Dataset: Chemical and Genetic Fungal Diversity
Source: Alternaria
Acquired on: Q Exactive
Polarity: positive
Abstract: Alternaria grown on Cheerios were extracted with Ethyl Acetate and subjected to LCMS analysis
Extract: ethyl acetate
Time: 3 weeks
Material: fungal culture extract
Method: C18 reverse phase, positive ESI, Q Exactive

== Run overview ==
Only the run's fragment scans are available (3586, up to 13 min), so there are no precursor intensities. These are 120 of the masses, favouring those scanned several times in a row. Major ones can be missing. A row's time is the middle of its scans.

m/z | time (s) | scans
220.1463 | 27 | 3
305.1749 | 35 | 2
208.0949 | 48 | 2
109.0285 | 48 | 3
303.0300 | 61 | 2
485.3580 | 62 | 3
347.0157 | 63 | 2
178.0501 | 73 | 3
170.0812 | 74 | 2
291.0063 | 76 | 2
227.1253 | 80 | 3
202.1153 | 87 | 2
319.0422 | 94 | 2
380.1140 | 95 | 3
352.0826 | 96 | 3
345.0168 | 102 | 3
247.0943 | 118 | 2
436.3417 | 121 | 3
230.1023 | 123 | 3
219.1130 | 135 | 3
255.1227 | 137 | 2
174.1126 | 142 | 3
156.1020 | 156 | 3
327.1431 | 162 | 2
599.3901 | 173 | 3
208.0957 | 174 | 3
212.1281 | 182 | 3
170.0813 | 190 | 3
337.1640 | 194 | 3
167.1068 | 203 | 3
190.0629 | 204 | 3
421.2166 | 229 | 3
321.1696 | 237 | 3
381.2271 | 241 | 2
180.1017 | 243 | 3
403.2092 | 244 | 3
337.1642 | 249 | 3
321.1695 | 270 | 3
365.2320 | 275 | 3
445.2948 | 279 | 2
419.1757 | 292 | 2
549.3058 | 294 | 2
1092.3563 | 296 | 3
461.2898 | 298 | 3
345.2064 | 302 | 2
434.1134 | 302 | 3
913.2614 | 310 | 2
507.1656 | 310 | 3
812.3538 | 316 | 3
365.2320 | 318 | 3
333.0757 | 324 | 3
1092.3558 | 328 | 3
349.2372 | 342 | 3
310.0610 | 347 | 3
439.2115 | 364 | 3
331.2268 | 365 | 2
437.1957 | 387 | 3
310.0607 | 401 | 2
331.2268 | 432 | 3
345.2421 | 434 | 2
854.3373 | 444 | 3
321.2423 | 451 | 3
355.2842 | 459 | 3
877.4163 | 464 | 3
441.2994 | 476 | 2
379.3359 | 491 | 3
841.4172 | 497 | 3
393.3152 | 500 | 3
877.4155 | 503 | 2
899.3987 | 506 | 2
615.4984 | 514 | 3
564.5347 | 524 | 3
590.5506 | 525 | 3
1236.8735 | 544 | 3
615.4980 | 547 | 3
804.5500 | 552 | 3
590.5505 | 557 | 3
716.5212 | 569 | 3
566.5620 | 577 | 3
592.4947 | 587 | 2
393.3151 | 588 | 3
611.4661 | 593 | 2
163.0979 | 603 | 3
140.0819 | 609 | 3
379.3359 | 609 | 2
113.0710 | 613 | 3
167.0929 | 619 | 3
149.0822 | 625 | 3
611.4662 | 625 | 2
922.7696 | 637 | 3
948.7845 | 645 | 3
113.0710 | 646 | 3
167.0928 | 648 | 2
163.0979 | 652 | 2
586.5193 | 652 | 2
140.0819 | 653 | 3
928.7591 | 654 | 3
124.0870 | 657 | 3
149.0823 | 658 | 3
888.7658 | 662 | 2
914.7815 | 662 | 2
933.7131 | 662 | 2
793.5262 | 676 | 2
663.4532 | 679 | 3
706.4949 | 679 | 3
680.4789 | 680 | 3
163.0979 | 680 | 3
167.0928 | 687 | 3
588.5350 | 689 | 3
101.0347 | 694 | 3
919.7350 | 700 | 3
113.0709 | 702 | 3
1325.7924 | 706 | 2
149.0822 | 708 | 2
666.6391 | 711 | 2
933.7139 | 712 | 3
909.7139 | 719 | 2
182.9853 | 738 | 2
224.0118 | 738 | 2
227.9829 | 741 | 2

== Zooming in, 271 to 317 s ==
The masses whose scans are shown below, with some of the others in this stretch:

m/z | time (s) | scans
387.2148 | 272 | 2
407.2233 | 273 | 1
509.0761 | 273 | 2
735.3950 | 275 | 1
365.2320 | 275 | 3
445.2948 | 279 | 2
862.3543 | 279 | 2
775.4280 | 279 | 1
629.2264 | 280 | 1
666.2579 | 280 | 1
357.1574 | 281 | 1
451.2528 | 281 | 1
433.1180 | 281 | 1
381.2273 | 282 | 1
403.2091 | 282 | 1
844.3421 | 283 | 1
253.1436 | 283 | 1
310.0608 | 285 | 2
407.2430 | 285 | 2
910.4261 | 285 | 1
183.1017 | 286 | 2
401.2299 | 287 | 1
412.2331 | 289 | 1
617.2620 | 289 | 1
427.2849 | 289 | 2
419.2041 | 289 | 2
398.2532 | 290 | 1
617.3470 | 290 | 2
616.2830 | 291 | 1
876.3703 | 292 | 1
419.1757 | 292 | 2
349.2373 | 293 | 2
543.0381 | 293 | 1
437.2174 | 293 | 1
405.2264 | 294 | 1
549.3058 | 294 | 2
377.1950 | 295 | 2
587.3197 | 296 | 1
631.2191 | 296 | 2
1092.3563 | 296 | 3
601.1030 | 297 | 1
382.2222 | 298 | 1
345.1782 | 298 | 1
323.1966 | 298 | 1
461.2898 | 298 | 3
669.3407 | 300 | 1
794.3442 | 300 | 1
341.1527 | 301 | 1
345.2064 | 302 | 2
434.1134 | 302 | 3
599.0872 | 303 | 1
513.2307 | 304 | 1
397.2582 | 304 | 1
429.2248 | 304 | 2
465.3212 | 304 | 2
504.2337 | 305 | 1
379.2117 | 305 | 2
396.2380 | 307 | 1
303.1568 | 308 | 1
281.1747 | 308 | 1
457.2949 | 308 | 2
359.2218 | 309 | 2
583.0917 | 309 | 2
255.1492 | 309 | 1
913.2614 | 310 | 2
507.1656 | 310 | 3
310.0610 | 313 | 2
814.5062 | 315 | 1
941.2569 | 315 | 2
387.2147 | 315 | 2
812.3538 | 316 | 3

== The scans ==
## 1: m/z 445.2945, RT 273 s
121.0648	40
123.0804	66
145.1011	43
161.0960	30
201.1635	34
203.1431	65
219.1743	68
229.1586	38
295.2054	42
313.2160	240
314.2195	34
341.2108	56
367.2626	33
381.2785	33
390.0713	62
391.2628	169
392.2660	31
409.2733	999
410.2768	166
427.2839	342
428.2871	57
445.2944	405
The ion is C27H41O5+.
Peak assignments:
  445.2944 precursor
  427.2839 C27H39O4+ loss of H2O
  409.2733 C27H37O3+ loss of 2 H2O
  391.2628 C27H35O2+ loss of 3 H2O
  341.2108 C22H29O3+ loss of C5H12O2
  313.2160 C21H29O2+ loss of C6H12O3
  295.2054 C21H27O+ loss of C6H14O4
  219.1743 C15H23O+
  203.1431 C14H19O+
  145.1011 C11H13+
  123.0804 C8H11O+
  121.0648 C8H9O+

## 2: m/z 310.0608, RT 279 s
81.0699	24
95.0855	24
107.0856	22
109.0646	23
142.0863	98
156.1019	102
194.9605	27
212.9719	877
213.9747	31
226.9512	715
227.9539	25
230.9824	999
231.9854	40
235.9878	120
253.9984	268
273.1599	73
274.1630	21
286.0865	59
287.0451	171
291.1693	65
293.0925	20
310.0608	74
Reads as inorganic or metal-containing ion.

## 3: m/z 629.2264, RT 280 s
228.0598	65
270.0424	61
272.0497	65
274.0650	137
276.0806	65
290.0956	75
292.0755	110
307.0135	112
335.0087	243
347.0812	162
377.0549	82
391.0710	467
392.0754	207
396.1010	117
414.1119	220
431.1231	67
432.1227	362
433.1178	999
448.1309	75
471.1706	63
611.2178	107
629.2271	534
Candidate ion formulas, none certain: C38H33N2O7+ 0.09. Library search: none.

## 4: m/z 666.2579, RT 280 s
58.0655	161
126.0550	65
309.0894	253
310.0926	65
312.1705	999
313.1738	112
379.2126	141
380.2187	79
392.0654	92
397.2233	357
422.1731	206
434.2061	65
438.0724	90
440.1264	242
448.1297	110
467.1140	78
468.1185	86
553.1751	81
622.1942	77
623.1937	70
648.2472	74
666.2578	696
Low-mass fragments fit 126.0550 C6H8NO2+, 58.0655 C3H8N+. Candidate ion formulas, none certain: C39H37N3NaO6+ 0.08. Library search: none.

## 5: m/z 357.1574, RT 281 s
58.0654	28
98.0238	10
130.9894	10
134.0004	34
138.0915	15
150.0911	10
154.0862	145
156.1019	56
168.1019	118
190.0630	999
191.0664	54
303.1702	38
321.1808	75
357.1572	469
Low-mass fragments fit 156.1019 C8H14NO2+, 154.0862 C8H12NO2+. Candidate ion formulas, none certain: C16H26N2O5P+ 0.34. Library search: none.

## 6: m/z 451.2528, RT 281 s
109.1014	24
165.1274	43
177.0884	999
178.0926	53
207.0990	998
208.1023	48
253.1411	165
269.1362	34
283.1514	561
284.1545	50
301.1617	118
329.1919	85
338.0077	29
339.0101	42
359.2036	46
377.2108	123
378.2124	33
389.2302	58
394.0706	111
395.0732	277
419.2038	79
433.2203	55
Best ion formula, uncertain: C20H36N4NaO6+. This ion alone may not settle the call.
Peak assignments:
  301.1617 C13H26NaO6+ loss of C7H10N4
  283.1514 C13H24NaO5+ loss of C7H12N4O
  253.1411 C12H22NaO4+ loss of C8H14N4O2
  207.0990 C10H16NaO3+
  177.0884 C9H14NaO2+
  165.1274 C11H17O+

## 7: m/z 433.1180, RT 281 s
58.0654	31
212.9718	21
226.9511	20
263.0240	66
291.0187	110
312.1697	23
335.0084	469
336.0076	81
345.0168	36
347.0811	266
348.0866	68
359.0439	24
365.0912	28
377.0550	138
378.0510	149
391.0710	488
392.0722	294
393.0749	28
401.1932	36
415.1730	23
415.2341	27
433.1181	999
Precursor loses C3H6 to 391.0710, C4H8 to 377.0550. Low-mass fragments fit 58.0654 C3H8N+. No formula scored well. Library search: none.

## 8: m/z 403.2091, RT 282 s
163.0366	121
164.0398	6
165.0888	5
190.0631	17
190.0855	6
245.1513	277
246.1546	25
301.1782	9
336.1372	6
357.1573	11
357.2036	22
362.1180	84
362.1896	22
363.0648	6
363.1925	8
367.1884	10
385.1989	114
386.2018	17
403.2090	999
Best ion formula, uncertain: C21H32NaO6+.
Peak assignments:
  403.2090 precursor
  385.1989 C21H30NaO5+ loss of H2O
  357.2036 C20H30NaO4+ loss of CH2O2
  245.1513 C14H22NaO2+ loss of C7H10O4
  163.0366 C7H8NaO3+

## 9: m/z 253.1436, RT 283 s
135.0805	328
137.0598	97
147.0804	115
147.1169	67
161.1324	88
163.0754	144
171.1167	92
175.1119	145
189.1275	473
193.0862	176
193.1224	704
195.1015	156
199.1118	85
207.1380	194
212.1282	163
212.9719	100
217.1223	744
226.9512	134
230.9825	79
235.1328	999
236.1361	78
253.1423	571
The ion is C14H21O4+.
Peak assignments:
  253.1423 precursor
  235.1328 C14H19O3+ loss of H2O
  217.1223 C14H17O2+ loss of 2 H2O
  207.1380 C13H19O2+ loss of CH2O2
  199.1118 C14H15O+ loss of 3 H2O
  195.1015 C11H15O3+ loss of C3H6O
  193.1224 C12H17O2+ loss of C2H4O2
  193.0862 C11H13O3+ loss of C3H8O
  189.1275 C13H17O+ loss of CH2O2 + H2O
  175.1119 C12H15O+ loss of C2H6O3
  171.1167 C13H15+
  163.0754 C10H11O2+ loss of C4H10O2
  161.1324 C12H17+ loss of C2H4O4
  147.1169 C11H15+ loss of C3H6O4
  147.0804 C10H11O+ loss of C4H10O3
  137.0598 C8H9O2+ loss of C6H12O2
  135.0805 C9H11O+ loss of C5H10O3

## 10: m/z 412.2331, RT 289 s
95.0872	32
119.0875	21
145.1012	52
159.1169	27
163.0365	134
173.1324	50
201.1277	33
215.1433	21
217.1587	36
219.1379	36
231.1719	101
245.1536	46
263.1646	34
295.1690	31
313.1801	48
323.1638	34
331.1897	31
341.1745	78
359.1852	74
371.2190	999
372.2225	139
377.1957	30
Ion C21H34NO7+, likely [M+NH4]+ of C21H30O7; structure open. Some main peaks are unassigned, so the spectrum may be mixed.

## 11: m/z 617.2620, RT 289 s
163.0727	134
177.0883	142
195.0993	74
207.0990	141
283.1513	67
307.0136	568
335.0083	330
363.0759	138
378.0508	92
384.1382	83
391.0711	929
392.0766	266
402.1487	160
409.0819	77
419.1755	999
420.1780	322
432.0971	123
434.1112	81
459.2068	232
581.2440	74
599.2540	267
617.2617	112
Candidate ion formulas, none certain: C36H38N2NaO6+ 0.24. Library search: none.

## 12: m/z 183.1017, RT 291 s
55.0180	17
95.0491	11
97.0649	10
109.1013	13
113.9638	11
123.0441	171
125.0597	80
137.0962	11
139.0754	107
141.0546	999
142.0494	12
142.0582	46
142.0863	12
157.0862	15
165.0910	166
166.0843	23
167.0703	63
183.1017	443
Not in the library, but it fragments like 2-Methyl-5-(prop-1-en-2-yl)cyclohex-3-enone (C=C(C)C1C=CC(C)C(=O)C1) offset by +31.9898 = +O2. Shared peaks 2, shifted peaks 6. Likely C10H14O3, observed as [M+H]+. Likely change: two more oxygens. The link is tentative.
Peak assignments:
  183.1017 precursor
  165.0910 C10H13O2+ loss of H2O
  141.0546 C7H9O3+ loss of C3H6
  139.0754 C8H11O2+ loss of C2H4O
  125.0597 C7H9O2+ loss of C3H6O
  123.0441 C7H7O2+ loss of C3H8O
  109.1013 C8H13+ loss of C2H2O3
  95.0491 C6H7O+ loss of C4H8O2

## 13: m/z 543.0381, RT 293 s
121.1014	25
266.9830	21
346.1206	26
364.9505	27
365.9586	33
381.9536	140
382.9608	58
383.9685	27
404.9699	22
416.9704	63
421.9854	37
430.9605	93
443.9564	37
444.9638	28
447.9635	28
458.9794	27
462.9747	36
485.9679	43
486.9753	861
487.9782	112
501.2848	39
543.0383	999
Reads as inorganic or metal-containing ion.

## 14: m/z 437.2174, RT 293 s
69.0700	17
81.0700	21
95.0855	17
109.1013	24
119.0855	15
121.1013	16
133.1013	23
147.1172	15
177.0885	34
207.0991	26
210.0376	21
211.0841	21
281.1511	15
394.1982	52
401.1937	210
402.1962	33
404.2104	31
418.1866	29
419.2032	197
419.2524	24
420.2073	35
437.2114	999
Low-mass fragments fit 147.1172 C11H15+, 133.1013 C10H13+, 121.1013 C9H13+, 119.0855 C9H11+, 109.1013 C8H13+, 95.0855 C7H11+, 81.0700 C6H9+, 69.0700 C5H9+. No formula scored well. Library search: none.

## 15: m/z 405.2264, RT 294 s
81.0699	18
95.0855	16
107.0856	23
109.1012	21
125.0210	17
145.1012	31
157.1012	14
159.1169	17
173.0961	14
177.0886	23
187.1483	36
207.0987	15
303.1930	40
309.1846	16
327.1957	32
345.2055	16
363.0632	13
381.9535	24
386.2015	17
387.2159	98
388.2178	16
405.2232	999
Precursor loses H2O to 387.2159, C2H4O2 to 345.2055. Low-mass fragments fit 159.1169 C12H15+, 157.1012 C12H13+, 145.1012 C11H13+, 109.1012 C8H13+, 107.0856 C8H11+, 95.0855 C7H11+, 81.0699 C6H9+. No formula scored well. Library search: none.

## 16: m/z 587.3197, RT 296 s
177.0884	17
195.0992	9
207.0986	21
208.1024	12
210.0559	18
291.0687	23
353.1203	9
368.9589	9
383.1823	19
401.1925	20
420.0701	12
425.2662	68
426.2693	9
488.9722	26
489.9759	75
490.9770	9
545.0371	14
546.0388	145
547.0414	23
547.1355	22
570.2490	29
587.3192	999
Best ion formula, uncertain: C31H48NaO9+.

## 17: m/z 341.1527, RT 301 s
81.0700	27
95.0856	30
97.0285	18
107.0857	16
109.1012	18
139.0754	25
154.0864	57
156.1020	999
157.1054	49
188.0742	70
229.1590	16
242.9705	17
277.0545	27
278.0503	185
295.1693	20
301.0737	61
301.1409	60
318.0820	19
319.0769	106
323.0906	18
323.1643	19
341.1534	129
Best ion formula, uncertain: C16H25N2O4S+.
Peak assignments:
  341.1534 precursor
  188.0742 C8H14NO2S+ loss of C8H11NO2
  156.1020 C8H14NO2+ loss of C8H11NO2S
  154.0864 C8H12NO2+ loss of C8H13NO2S

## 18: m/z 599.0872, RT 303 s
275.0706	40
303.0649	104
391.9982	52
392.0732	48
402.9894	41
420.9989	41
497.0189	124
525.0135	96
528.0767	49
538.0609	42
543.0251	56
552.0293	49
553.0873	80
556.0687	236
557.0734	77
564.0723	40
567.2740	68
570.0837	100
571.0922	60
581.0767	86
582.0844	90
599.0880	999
Precursor loses H2O to 581.0767, CO to 571.0922, C4H8 to 543.0251. Candidate ion formulas, none certain: C23H20N4NaO14+ 0.25. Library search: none.

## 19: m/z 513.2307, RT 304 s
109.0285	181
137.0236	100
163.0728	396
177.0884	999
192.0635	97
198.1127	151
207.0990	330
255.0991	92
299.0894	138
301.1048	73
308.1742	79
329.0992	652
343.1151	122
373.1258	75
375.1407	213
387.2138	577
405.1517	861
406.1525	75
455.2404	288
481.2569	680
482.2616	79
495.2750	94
Low-mass fragments fit 109.0285 C6H5O2+. No formula scored well. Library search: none.

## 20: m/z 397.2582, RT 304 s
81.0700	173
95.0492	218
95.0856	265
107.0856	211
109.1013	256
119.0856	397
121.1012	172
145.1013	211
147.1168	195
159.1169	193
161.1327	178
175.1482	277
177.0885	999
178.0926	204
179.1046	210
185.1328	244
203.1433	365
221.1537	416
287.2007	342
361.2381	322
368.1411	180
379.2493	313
The ion is C22H37O6+.
Peak assignments:
  361.2381 C22H33O4+ loss of 2 H2O
  287.2007 C19H27O2+
  221.1537 C14H21O2+ loss of C8H16O4
  203.1433 C14H19O+ loss of C8H18O5
  185.1328 C14H17+
  175.1482 C13H19+
  161.1327 C12H17+
  159.1169 C12H15+
  147.1168 C11H15+
  145.1013 C11H13+
  121.1012 C9H13+
  119.0856 C9H11+
  109.1013 C8H13+
  107.0856 C8H11+
  95.0856 C7H11+
  95.0492 C6H7O+
  81.0700 C6H9+

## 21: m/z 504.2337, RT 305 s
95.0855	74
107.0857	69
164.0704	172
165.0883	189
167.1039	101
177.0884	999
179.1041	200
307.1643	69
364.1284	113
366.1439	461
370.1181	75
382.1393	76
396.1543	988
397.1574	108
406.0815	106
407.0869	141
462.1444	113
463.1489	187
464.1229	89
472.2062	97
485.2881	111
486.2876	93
Low-mass fragments fit 107.0857 C8H11+, 95.0855 C7H11+. No formula scored well. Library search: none.

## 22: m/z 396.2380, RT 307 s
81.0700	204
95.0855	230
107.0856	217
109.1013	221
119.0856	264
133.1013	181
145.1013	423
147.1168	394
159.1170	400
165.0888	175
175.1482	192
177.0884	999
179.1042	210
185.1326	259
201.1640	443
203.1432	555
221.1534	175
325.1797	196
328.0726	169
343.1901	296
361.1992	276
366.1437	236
Ion C21H34NO6+, likely [M+NH4]+ of C21H30O6; structure open.
Peak assignments:
  343.1901 C21H27O4+ loss of 2 H2O + NH3
  325.1797 C21H25O3+
  221.1534 C14H21O2+ loss of C7H13NO4
  203.1432 C14H19O+ loss of C7H15NO5
  201.1640 C15H21+ loss of C6H13NO6
  185.1326 C14H17+
  175.1482 C13H19+
  159.1170 C12H15+
  147.1168 C11H15+
  145.1013 C11H13+
  133.1013 C10H13+
  119.0856 C9H11+
  109.1013 C8H13+
  107.0856 C8H11+
  95.0855 C7H11+
  81.0700 C6H9+

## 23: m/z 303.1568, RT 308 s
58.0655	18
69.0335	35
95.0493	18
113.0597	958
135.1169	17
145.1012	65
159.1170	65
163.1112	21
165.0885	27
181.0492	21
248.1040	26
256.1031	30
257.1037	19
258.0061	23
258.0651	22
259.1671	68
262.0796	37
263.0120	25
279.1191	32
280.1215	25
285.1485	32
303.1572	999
Tentatively CC1CCCC=CC2CC(O)CC2C(O)C=CC(=O)O1 (C16H24O4, [M+Na]+).
Structure candidates for C16H24O4 [M+Na]+, most likely first:
  CC1CCCC=CC2CC(O)CC2C(O)C=CC(=O)O1 69%
  CC1CCC2C(C)C(=O)OC34CC23C1CCC(C)(O)O4 7%
  something else 24%
Peak assignments:
  303.1572 precursor
  259.1671 C15H24NaO2+ loss of CO2
  159.1170 C12H15+ loss of C4H9NaO4
  145.1012 C11H13+ loss of C5H11NaO4
  113.0597 C6H9O2+ loss of C10H15NaO2

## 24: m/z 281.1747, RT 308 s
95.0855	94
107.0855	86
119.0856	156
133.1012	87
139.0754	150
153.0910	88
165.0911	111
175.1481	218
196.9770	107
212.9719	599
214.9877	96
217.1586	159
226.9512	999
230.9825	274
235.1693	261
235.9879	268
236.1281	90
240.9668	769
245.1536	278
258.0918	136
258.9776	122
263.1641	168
Appears at about the same time as scan 23, and together they fit one molecule, C16H24O4, as [M+Na]+ there and [M+H]+ here. That would make the ion C16H25O4+.

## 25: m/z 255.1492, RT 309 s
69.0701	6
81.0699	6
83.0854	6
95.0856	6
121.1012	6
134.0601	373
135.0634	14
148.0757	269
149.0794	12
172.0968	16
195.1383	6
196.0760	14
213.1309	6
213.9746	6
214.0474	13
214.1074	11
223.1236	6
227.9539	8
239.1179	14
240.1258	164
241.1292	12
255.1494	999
Tentatively N,N-dimethyl-4-[4-(methylamino)benzoyl]aniline, CNc1ccc(C(=O)c2ccc(N(C)C)cc2)cc1 (C16H18N2O, [M+H]+). Class: Benzene and substituted derivatives.
Structure candidates for C16H18N2O [M+H]+, most likely first:
  N,N-dimethyl-4-[4-(methylamino)benzoyl]aniline, CNc1ccc(C(=O)c2ccc(N(C)C)cc2)cc1 64%
  something else 36%
Peak assignments:
  255.1494 precursor
  240.1258 C15H16N2O+•
  148.0757 C9H10NO+ loss of C7H9N
  134.0601 C8H8NO+ loss of C8H11N

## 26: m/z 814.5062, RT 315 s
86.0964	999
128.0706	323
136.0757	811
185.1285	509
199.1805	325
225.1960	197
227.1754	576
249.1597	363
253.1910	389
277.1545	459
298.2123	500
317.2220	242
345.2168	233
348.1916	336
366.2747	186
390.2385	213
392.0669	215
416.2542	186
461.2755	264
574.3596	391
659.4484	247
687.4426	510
Low-mass fragments fit 136.0757 C8H10NO+, 128.0706 C6H10NO2+, 86.0964 C5H12N+. No formula scored well. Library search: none.

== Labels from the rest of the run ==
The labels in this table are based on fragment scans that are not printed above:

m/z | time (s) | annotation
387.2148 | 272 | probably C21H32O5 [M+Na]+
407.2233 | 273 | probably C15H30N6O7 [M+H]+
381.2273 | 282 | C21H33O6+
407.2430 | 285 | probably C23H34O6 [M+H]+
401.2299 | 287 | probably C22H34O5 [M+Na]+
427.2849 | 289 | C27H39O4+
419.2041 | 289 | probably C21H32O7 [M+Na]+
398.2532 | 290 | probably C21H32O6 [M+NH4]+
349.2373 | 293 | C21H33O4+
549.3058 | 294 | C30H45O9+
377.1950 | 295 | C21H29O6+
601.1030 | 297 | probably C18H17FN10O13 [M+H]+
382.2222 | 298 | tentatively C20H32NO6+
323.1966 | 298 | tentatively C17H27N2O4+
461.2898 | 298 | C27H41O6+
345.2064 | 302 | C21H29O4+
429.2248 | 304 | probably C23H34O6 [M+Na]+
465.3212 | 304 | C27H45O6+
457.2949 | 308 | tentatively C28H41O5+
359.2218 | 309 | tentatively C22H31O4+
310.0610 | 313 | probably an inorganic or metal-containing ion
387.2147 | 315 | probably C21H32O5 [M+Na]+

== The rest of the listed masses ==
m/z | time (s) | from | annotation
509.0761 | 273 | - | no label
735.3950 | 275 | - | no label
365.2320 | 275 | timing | probably [M+H]+ of the molecule that gives 387.2148 (C21H32O5)
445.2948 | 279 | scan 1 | C27H41O5+
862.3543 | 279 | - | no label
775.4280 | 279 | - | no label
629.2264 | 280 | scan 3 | no label
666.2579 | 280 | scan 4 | no label
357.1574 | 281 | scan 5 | no label
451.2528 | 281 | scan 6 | tentatively C20H36N4NaO6+
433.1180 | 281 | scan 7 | no label
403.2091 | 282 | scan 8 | tentatively C21H32NaO6+
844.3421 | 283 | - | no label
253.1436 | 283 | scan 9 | C14H21O4+
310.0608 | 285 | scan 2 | probably an inorganic or metal-containing ion
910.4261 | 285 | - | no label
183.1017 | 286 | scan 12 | probably C10H14O3 [M+H]+
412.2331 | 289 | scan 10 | probably C21H30O7 [M+NH4]+ (the spectrum may be mixed)
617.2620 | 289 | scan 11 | no label
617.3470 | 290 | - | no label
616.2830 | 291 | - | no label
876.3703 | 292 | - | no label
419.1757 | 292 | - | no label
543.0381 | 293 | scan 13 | probably an inorganic or metal-containing ion
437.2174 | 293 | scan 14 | no label
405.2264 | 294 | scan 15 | no label
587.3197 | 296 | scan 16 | tentatively C31H48NaO9+
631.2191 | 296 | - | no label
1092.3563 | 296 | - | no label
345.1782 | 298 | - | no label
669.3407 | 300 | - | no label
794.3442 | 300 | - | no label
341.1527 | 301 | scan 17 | tentatively C16H25N2O4S+
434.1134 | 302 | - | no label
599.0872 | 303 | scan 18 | no label
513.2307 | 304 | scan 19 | no label
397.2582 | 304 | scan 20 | C22H37O6+
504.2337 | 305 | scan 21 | no label
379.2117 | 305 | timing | probably [M+H]+ of the molecule that gives 396.2380 (C21H30O6)
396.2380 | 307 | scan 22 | probably C21H30O6 [M+NH4]+
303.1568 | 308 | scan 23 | tentatively CC1CCCC=CC2CC(O)CC2C(O)C=CC(=O)O1, C16H24O4 [M+Na]+
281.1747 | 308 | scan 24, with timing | probably [M+H]+ of the molecule that gives 303.1568 (tentatively CC1CCCC=CC2CC(O)CC2C(O)C=CC(=O)O1)
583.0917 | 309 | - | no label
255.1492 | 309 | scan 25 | tentatively N,N-dimethyl-4-[4-(methylamino)benzoyl]aniline, C16H18N2O [M+H]+, usually a lab contaminant
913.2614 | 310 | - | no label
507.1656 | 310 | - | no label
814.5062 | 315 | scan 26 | no label
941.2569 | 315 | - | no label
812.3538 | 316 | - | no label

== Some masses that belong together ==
- At 272 s, 2 masses probably come from one molecule, C21H32O5: 387.2148 [M+Na]+ and 365.2320 [M+H]+.
- At 307 s, 2 masses probably come from one molecule, C21H30O6: 396.2380 [M+NH4]+ and 379.2117 [M+H]+.
- At 308 s, 2 masses probably come from one molecule, tentatively CC1CCCC=CC2CC(O)CC2C(O)C=CC(=O)O1 (C16H24O4): 303.1568 [M+Na]+ and 281.1747 [M+H]+.